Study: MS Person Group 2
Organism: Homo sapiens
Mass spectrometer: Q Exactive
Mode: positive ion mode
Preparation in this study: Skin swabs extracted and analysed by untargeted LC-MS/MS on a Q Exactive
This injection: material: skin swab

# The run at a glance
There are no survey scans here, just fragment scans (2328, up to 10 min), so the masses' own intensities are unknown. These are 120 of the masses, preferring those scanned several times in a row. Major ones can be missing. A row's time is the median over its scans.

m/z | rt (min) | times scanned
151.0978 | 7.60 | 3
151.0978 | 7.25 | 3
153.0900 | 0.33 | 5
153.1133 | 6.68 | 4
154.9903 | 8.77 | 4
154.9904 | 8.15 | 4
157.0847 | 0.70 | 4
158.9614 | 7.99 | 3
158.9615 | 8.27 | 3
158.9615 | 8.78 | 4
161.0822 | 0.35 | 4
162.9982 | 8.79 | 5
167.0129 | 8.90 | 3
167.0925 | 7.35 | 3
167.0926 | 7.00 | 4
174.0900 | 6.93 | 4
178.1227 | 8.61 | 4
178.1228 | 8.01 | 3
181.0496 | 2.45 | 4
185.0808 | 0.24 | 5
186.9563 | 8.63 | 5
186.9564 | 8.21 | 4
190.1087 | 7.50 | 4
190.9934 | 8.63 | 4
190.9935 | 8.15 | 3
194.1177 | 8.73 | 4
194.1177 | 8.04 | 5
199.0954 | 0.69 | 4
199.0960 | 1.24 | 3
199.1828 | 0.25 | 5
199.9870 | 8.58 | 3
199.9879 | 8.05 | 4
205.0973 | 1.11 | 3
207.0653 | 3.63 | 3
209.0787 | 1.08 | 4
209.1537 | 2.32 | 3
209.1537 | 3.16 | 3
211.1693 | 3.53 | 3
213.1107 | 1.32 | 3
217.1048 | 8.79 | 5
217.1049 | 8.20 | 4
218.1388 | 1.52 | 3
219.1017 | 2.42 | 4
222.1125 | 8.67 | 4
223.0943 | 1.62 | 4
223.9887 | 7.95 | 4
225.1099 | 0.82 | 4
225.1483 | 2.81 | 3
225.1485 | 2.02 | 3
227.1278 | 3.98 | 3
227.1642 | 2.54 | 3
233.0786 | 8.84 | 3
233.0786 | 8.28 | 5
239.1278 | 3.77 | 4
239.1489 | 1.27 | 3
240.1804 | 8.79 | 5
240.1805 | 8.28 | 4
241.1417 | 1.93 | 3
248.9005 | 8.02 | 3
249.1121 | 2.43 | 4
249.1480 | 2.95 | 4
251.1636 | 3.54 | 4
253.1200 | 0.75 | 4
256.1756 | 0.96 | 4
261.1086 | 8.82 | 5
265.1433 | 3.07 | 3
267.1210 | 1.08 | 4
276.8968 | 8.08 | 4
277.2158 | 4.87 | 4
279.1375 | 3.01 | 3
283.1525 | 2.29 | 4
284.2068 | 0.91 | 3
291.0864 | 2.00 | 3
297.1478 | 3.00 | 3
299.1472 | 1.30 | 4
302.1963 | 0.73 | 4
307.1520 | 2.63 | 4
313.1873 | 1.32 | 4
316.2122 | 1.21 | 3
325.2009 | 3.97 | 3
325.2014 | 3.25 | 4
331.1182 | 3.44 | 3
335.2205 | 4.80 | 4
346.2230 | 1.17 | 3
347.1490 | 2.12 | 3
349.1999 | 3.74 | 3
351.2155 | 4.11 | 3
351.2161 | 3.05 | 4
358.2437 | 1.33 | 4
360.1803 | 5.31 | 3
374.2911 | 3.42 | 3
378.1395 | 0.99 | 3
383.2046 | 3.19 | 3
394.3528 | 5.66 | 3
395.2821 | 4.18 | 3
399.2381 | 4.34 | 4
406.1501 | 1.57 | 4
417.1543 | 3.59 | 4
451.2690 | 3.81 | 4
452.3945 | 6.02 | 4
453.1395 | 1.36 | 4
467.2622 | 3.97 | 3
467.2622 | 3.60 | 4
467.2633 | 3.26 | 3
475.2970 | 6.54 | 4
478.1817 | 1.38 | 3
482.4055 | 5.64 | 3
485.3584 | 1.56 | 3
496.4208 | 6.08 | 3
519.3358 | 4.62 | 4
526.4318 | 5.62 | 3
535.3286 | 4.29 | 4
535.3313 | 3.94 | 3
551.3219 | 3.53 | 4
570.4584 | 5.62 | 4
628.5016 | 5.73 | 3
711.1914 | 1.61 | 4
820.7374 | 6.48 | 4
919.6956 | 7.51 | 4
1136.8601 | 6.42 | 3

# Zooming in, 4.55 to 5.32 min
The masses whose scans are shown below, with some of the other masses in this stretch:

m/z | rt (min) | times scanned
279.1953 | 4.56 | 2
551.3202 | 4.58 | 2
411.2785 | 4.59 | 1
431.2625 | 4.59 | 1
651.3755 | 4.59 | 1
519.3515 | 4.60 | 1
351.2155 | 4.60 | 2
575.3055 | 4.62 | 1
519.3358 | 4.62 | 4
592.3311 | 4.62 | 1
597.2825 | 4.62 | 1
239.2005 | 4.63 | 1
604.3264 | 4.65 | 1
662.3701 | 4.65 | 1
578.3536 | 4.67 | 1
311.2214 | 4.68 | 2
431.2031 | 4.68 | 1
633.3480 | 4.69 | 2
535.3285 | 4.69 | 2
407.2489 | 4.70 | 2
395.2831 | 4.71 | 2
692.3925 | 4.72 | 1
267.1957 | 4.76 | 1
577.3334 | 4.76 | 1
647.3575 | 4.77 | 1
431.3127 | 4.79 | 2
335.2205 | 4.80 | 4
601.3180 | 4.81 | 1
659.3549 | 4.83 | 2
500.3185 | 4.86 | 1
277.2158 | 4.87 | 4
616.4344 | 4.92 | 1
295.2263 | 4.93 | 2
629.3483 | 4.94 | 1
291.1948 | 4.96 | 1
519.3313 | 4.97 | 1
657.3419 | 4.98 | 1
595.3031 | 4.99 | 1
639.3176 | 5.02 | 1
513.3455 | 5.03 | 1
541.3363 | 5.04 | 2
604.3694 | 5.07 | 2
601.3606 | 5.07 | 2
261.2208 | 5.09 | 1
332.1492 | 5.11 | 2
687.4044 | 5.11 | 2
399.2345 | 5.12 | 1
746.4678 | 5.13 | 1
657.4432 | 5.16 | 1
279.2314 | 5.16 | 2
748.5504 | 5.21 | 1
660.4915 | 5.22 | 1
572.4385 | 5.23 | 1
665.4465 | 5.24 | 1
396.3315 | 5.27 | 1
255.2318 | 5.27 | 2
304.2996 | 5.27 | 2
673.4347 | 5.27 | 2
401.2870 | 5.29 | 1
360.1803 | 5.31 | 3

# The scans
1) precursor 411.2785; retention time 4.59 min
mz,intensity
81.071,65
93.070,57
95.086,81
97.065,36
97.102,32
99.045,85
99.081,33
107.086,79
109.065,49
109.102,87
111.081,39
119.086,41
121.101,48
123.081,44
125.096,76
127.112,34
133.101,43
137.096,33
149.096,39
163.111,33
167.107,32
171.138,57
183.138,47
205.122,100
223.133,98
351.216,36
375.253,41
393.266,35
By mass alone: 171.138 C10H19O2+, 149.096 C10H13O+, 137.096 C9H13O+, 133.101 C10H13+, 127.112 C8H15O+, 121.101 C9H13+, 119.086 C9H11+, 111.081 C7H11O+, 109.102 C8H13+, 109.065 C7H9O+, 107.086 C8H11+, 99.081 C6H11O+, 99.045 C5H7O2+, 97.102 C7H13+, 97.065 C6H9O+, 95.086 C7H11+, 93.070 C7H9+, 81.071 C6H9+.

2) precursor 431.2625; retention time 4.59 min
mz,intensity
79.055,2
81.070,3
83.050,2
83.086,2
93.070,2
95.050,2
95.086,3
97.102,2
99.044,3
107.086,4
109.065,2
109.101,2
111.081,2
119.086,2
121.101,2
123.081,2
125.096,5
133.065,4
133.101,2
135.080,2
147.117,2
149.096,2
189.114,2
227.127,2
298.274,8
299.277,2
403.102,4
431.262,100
By mass alone: 147.117 C11H15+, 133.101 C10H13+, 121.101 C9H13+, 119.086 C9H11+, 111.081 C7H11O+, 109.101 C8H13+, 109.065 C7H9O+, 107.086 C8H11+, 99.044 C5H7O2+, 97.102 C7H13+, 95.086 C7H11+, 95.050 C6H7O+, 93.070 C7H9+, 83.086 C6H11+, 83.050 C5H7O+, 81.070 C6H9+, 79.055 C6H7+.

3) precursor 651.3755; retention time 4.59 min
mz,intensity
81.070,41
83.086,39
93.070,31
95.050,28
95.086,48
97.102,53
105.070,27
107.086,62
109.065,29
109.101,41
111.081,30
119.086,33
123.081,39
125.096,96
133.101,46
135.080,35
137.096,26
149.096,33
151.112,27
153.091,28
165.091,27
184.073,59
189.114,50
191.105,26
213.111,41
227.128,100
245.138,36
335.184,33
By mass alone: 151.112 C10H15O+, 149.096 C10H13O+, 137.096 C9H13O+, 133.101 C10H13+, 119.086 C9H11+, 111.081 C7H11O+, 109.101 C8H13+, 109.065 C7H9O+, 107.086 C8H11+, 105.070 C8H9+, 97.102 C7H13+, 95.086 C7H11+, 95.050 C6H7O+, 93.070 C7H9+, 83.086 C6H11+, 81.070 C6H9+.

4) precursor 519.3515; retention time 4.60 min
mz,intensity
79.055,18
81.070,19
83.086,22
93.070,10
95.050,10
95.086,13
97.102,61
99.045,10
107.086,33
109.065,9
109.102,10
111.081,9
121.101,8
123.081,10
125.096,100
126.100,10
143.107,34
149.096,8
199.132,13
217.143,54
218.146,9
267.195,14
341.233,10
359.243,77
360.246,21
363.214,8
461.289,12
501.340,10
Tentative composition C27H51O9+.
Fragment ions: 359.243 C19H35O6+ (C8H16O3 lost); 341.233 C19H33O5+ (C8H18O4 lost); 267.195 C16H27O3+; 217.143 C11H21O4+; 199.132 C11H19O3+; 149.096 C10H13O+; 143.107 C8H15O2+; 121.101 C9H13+; 111.081 C7H11O+; 109.102 C8H13+; 109.065 C7H9O+; 107.086 C8H11+; 99.045 C5H7O2+; 97.102 C7H13+; 95.086 C7H11+; 95.050 C6H7O+; 93.070 C7H9+; 83.086 C6H11+; 81.070 C6H9+; 79.055 C6H7+

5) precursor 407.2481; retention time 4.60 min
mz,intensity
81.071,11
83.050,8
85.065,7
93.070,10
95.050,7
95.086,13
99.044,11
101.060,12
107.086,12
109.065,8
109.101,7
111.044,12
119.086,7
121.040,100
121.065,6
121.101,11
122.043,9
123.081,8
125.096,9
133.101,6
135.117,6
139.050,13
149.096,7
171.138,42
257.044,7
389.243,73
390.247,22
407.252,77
By mass alone: 171.138 C10H19O2+, 149.096 C10H13O+, 139.050 C6H7N2O2+, 135.117 C10H15+, 133.101 C10H13+, 121.101 C9H13+, 119.086 C9H11+, 111.044 C6H7O2+, 109.101 C8H13+, 109.065 C7H9O+, 107.086 C8H11+, 101.060 C5H9O2+, 99.044 C5H7O2+, 95.086 C7H11+, 95.050 C6H7O+, 93.070 C7H9+, 85.065 C5H9O+, 83.050 C5H7O+, 81.071 C6H9+.

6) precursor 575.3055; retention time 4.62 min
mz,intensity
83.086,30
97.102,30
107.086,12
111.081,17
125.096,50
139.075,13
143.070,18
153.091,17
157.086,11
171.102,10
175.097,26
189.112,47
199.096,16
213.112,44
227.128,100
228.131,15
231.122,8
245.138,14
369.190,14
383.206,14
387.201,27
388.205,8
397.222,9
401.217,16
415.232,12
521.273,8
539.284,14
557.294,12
Tentative composition C28H47O12+.
Fragment ions: 557.294 C28H45O11+ (H2O lost); 539.284 C28H43O10+ (2 H2O lost); 521.273 C28H41O9+ (3 H2O lost); 415.232 C21H35O8+ (C7H12O4 lost); 401.217 C20H33O8+ (C8H14O4 lost); 397.222 C21H33O7+ (C7H14O5 lost); 387.201 C19H31O8+ (C9H16O4 lost); 383.206 C20H31O7+ (C8H16O5 lost); 369.190 C19H29O7+; 245.138 C12H21O5+; 227.128 C12H19O4+; 213.112 C11H17O4+; 199.096 C10H15O4+; 189.112 C9H17O4+; 175.097 C8H15O4+; 171.102 C9H15O3+; 157.086 C8H13O3+; 153.091 C9H13O2+; 143.070 C7H11O3+; 139.075 C8H11O2+; 111.081 C7H11O+; 107.086 C8H11+; 97.102 C7H13+; 83.086 C6H11+

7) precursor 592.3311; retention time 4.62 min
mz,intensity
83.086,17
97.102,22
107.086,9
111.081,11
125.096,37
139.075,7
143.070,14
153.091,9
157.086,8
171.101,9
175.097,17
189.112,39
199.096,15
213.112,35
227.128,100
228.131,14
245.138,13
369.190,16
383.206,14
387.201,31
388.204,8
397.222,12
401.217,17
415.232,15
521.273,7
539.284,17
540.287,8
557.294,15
Tentative composition C28H50NO12+.
Fragment ions: 557.294 C28H45O11+ (H2O + NH3 lost); 539.284 C28H43O10+ (2 H2O + NH3 lost); 521.273 C28H41O9+; 415.232 C21H35O8+ (C7H15NO4 lost); 401.217 C20H33O8+ (C8H17NO4 lost); 397.222 C21H33O7+ (C7H17NO5 lost); 387.201 C19H31O8+; 383.206 C20H31O7+; 369.190 C19H29O7+; 245.138 C12H21O5+; 227.128 C12H19O4+; 213.112 C11H17O4+; 199.096 C10H15O4+; 189.112 C9H17O4+; 175.097 C8H15O4+; 171.101 C9H15O3+; 157.086 C8H13O3+; 153.091 C9H13O2+; 143.070 C7H11O3+; 139.075 C8H11O2+; 111.081 C7H11O+; 107.086 C8H11+; 97.102 C7H13+; 83.086 C6H11+

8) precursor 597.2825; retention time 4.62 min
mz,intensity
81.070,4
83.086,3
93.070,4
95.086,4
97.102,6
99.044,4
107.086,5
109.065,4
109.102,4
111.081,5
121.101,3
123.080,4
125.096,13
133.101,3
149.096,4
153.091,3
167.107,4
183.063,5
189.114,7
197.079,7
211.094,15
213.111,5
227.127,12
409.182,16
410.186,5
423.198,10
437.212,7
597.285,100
By mass alone: 149.096 C10H13O+, 133.101 C10H13+, 121.101 C9H13+, 111.081 C7H11O+, 109.102 C8H13+, 109.065 C7H9O+, 107.086 C8H11+, 99.044 C5H7O2+, 97.102 C7H13+, 95.086 C7H11+, 93.070 C7H9+, 83.086 C6H11+, 81.070 C6H9+.

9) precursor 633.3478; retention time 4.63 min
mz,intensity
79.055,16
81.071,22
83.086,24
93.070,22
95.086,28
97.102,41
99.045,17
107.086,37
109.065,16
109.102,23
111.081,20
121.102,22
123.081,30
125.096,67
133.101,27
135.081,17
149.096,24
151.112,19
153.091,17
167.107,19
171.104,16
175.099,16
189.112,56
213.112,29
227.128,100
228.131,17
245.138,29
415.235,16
Tentative composition C31H53O13+. This ion alone may not settle the call.
Fragment ions: 415.235 C21H35O8+; 245.138 C12H21O5+; 227.128 C12H19O4+; 213.112 C11H17O4+; 189.112 C9H17O4+; 167.107 C10H15O2+; 153.091 C9H13O2+; 151.112 C10H15O+; 149.096 C10H13O+; 133.101 C10H13+; 121.102 C9H13+; 111.081 C7H11O+; 109.102 C8H13+; 109.065 C7H9O+; 107.086 C8H11+; 99.045 C5H7O2+; 97.102 C7H13+; 95.086 C7H11+; 93.070 C7H9+; 83.086 C6H11+; 81.071 C6H9+; 79.055 C6H7+

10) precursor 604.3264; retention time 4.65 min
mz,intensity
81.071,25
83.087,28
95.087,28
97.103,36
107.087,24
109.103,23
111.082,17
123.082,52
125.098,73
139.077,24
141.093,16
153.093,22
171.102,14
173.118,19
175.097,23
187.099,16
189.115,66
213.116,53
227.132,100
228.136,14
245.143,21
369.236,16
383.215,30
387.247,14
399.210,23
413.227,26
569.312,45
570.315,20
By mass alone: 173.118 C9H17O3+, 171.102 C9H15O3+.

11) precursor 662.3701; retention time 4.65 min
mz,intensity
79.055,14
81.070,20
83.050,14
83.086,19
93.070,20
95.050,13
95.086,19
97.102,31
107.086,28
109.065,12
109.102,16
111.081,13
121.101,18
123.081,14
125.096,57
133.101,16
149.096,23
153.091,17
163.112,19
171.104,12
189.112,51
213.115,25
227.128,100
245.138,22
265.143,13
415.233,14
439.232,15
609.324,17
By mass alone: 163.112 C11H15O+, 133.101 C10H13+, 121.101 C9H13+, 111.081 C7H11O+, 109.102 C8H13+, 109.065 C7H9O+, 107.086 C8H11+, 97.102 C7H13+, 95.086 C7H11+, 95.050 C6H7O+, 93.070 C7H9+, 83.086 C6H11+, 83.050 C5H7O+, 81.070 C6H9+, 79.055 C6H7+. Formula candidates: C39H52NO8+ 0.21.

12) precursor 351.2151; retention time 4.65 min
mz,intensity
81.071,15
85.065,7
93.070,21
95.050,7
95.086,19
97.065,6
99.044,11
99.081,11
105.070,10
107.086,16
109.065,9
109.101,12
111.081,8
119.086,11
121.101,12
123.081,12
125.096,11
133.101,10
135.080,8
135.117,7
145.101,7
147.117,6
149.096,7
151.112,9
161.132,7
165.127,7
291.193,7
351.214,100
Tentative composition C18H32NaO5+.
Fragment ions: 351.214 C18H32NaO5+ precursor; 291.193 C16H28NaO3+ (C2H4O2 lost); 165.127 C11H17O+ (C7H15NaO4 lost); 161.132 C12H17+; 151.112 C10H15O+; 149.096 C10H13O+; 147.117 C11H15+; 145.101 C11H13+; 135.117 C10H15+; 133.101 C10H13+; 121.101 C9H13+; 119.086 C9H11+; 111.081 C7H11O+; 109.101 C8H13+; 109.065 C7H9O+; 107.086 C8H11+; 105.070 C8H9+; 99.081 C6H11O+; 99.044 C5H7O2+; 97.065 C6H9O+; 95.086 C7H11+; 95.050 C6H7O+; 93.070 C7H9+; 85.065 C5H9O+; 81.071 C6H9+

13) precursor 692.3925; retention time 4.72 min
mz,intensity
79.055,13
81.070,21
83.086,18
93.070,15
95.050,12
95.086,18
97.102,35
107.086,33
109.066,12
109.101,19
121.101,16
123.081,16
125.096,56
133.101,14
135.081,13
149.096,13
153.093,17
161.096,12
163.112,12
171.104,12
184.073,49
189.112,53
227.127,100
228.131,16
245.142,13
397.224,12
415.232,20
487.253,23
By mass alone: 163.112 C11H15O+, 149.096 C10H13O+, 133.101 C10H13+, 121.101 C9H13+, 109.101 C8H13+, 107.086 C8H11+, 97.102 C7H13+, 95.086 C7H11+, 95.050 C6H7O+, 93.070 C7H9+, 83.086 C6H11+, 81.070 C6H9+, 79.055 C6H7+.

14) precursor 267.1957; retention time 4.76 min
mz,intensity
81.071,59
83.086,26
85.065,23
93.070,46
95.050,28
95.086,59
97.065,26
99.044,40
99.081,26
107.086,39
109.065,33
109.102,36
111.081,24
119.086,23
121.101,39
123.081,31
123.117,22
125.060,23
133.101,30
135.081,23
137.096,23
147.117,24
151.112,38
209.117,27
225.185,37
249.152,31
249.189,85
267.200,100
Losses from the precursor: C2H2O to 225.185. By mass alone: 151.112 C10H15O+, 147.117 C11H15+, 137.096 C9H13O+, 133.101 C10H13+, 125.060 C7H9O2+, 123.117 C9H15+, 121.101 C9H13+, 119.086 C9H11+, 111.081 C7H11O+, 109.102 C8H13+, 109.065 C7H9O+, 107.086 C8H11+, 99.081 C6H11O+, 99.044 C5H7O2+, 97.065 C6H9O+, 95.086 C7H11+, 95.050 C6H7O+, 93.070 C7H9+, 85.065 C5H9O+, 83.086 C6H11+, 81.071 C6H9+.

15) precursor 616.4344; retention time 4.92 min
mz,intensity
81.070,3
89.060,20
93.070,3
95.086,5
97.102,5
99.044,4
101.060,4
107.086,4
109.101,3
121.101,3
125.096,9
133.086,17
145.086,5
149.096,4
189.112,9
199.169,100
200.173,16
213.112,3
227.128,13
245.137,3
By mass alone: 133.086 C6H13O3+, 97.102 C7H13+, 89.060 C4H9O2+. Often a marker: 133.086 (polyethylene glycol unit), 89.060 (polyethylene glycol unit); isomers are possible.

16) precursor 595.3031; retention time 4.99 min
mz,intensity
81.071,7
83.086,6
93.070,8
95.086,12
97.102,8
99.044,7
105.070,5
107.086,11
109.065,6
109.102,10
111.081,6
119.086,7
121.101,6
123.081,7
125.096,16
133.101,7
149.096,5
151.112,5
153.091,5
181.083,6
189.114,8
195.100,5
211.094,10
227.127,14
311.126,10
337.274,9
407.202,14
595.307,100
By mass alone: 151.112 C10H15O+, 149.096 C10H13O+, 133.101 C10H13+, 121.101 C9H13+, 119.086 C9H11+, 111.081 C7H11O+, 109.102 C8H13+, 109.065 C7H9O+, 107.086 C8H11+, 105.070 C8H9+, 99.044 C5H7O2+, 97.102 C7H13+, 95.086 C7H11+, 93.070 C7H9+, 83.086 C6H11+, 81.071 C6H9+.

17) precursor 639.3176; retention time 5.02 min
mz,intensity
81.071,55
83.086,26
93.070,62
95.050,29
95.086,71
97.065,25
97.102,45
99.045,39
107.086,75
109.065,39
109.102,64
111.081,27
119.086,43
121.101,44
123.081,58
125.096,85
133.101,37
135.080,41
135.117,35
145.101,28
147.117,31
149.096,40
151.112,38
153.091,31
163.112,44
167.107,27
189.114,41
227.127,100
Formula candidates: C36H47O10+ 0.51. If right, neutral C36H46O10, [M+H]+. If C36H47O10+: fragment formulas: 227.127 C12H19O4+, 167.107 C10H15O2+, 163.112 C11H15O+, 153.091 C9H13O2+, 151.112 C10H15O+, 149.096 C10H13O+, 147.117 C11H15+, 145.101 C11H13+, 135.117 C10H15+, 133.101 C10H13+, 121.101 C9H13+, 119.086 C9H11+, 111.081 C7H11O+, 109.102 C8H13+, 109.065 C7H9O+, 107.086 C8H11+, 99.045 C5H7O2+, 97.102 C7H13+, 97.065 C6H9O+, 95.086 C7H11+, 95.050 C6H7O+, 93.070 C7H9+, 83.086 C6H11+, 81.071 C6H9+.

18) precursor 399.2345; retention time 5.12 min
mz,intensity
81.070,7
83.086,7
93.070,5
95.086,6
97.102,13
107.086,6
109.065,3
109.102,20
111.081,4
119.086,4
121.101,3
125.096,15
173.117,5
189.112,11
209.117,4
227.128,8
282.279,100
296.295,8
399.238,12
Tentative composition C17H31N6O5+. This spectrum alone may not be enough to confirm it. Much of the strong signal is not assigned to this ion.

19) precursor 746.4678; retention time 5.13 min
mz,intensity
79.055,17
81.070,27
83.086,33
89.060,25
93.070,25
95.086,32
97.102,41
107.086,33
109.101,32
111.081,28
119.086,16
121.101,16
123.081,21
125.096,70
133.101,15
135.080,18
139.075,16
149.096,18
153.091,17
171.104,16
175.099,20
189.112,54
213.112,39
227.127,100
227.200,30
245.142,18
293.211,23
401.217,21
Formula candidates: C38H68NO13+ 0.53. If C38H68NO13+: assigned product ions: 401.217 C20H33O8+, 293.211 C18H29O3+, 227.200 C14H27O2+, 227.127 C12H19O4+, 213.112 C11H17O4+, 189.112 C9H17O4+, 153.091 C9H13O2+, 149.096 C10H13O+, 139.075 C8H11O2+, 133.101 C10H13+, 121.101 C9H13+, 119.086 C9H11+, 111.081 C7H11O+, 109.101 C8H13+, 107.086 C8H11+, 97.102 C7H13+, 95.086 C7H11+, 93.070 C7H9+, 89.060 C4H9O2+, 83.086 C6H11+, 81.070 C6H9+, 79.055 C6H7+.

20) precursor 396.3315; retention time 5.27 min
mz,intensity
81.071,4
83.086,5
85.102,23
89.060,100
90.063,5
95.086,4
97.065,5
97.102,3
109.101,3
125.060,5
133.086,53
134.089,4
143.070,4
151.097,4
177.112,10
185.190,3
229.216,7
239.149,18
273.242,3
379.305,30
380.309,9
[M+NH4]+ of C20H42O6; a weak lead is 2-[2-[2-[2-(2-decoxyethoxy)ethoxy]ethoxy]ethoxy]ethanol, CCCCCCCCCCOCCOCCOCCOCCOCCO or something close to it.
Fragment ions: 379.305 C20H43O6+ (NH3 lost); 239.149 C10H23O6+ (C10H23N lost); 177.112 C8H17O4+; 151.097 C6H15O4+; 133.086 C6H13O3+; 125.060 C7H9O2+; 97.065 C6H9O+; 89.060 C4H9O2+; 85.102 C6H13+; 83.086 C6H11+

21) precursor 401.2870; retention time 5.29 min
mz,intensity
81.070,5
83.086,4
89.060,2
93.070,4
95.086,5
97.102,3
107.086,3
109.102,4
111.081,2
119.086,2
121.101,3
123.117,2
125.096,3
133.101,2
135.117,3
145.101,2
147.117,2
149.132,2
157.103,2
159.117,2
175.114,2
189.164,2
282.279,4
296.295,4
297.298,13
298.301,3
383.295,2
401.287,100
Comes out with scan 20, and the two masses fit one molecule, C20H42O6, as [M+NH4]+ there and [M+Na]+ here. So this ion is probably C20H42NaO6+.
Fragment ions: 401.287 C20H42NaO6+ precursor; 189.164 C14H21+; 159.117 C12H15+; 149.132 C11H17+; 147.117 C11H15+; 145.101 C11H13+; 135.117 C10H15+; 133.101 C10H13+; 123.117 C9H15+; 121.101 C9H13+; 119.086 C9H11+; 111.081 C7H11O+; 109.102 C8H13+; 107.086 C8H11+; 97.102 C7H13+; 95.086 C7H11+; 93.070 C7H9+; 89.060 C4H9O2+; 83.086 C6H11+; 81.070 C6H9+

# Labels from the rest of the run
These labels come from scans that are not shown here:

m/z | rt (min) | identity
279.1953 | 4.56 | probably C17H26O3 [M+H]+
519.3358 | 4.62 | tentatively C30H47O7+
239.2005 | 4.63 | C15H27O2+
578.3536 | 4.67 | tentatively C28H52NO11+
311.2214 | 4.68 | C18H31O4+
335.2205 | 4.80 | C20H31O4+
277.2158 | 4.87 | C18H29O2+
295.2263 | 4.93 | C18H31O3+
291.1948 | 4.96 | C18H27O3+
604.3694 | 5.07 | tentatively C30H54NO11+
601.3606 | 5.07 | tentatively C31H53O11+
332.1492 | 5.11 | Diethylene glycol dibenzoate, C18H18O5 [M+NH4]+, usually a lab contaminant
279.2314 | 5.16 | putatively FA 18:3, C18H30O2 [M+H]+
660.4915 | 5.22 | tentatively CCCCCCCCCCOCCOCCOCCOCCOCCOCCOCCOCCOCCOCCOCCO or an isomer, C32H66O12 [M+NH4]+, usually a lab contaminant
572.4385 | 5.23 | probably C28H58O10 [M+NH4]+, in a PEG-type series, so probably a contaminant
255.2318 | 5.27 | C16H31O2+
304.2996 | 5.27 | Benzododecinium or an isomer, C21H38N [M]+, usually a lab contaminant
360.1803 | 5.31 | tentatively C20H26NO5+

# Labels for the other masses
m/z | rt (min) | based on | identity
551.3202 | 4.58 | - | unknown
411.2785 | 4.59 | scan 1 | unknown
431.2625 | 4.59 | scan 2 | unknown
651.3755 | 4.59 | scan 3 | unknown
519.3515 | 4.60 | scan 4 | tentatively C27H51O9+
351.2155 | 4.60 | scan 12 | tentatively C18H32NaO5+
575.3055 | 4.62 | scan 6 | tentatively C28H47O12+
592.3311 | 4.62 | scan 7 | tentatively C28H50NO12+
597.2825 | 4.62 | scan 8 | unknown
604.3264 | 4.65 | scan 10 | unknown
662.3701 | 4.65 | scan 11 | unknown
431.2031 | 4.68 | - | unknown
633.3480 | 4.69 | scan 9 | tentatively C31H53O13+
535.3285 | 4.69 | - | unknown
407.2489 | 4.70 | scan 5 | unknown
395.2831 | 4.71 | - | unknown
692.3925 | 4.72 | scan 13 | unknown
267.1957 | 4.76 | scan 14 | unknown
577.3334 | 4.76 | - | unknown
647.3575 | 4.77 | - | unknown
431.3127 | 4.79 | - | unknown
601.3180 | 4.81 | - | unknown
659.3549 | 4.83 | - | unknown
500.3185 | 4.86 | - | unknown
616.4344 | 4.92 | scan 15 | unknown
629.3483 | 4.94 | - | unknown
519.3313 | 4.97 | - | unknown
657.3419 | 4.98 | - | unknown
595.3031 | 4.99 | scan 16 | unknown
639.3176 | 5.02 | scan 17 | unknown
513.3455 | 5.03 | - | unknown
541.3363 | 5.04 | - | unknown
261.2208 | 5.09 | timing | probably [M+H-H2O]+ of the molecule that gives 279.2314 (putatively FA 18:3)
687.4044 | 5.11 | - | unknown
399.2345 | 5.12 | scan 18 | tentatively C17H31N6O5+ (the spectrum may be mixed)
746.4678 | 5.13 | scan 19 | unknown
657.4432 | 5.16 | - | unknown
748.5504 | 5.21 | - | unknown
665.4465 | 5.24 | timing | probably [M+Na]+ of the molecule that gives 660.4915 (tentatively CCCCCCCCCCOCCOCCOCCOCCOCCOCCOCCOCCOCCOCCOCCO or an isomer), usually a lab contaminant
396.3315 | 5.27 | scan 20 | tentatively 2-[2-[2-[2-(2-decoxyethoxy)ethoxy]ethoxy]ethoxy]ethanol or an isomer, C20H42O6 [M+NH4]+, usually a lab contaminant
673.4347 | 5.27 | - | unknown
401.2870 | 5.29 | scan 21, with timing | probably [M+Na]+ of the molecule that gives 396.3315 (C20H42O6), usually a lab contaminant

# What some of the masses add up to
- At 5.16 min, 2 masses probably come from one molecule, putatively FA 18:3 (C18H30O2): 279.2314 [M+H]+ and 261.2208 [M+H-H2O]+.
- At 5.22 min, 2 masses probably come from one molecule, tentatively CCCCCCCCCCOCCOCCOCCOCCOCCOCCOCCOCCOCCOCCOCCO or an isomer (C32H66O12), usually a lab contaminant: 660.4915 [M+NH4]+ and 665.4465 [M+Na]+.
- At 5.27 min, 2 masses probably come from one molecule, tentatively 2-[2-[2-[2-(2-decoxyethoxy)ethoxy]ethoxy]ethoxy]ethanol or an isomer (C20H42O6), usually a lab contaminant: 396.3315 [M+NH4]+ and 401.2870 [M+Na]+.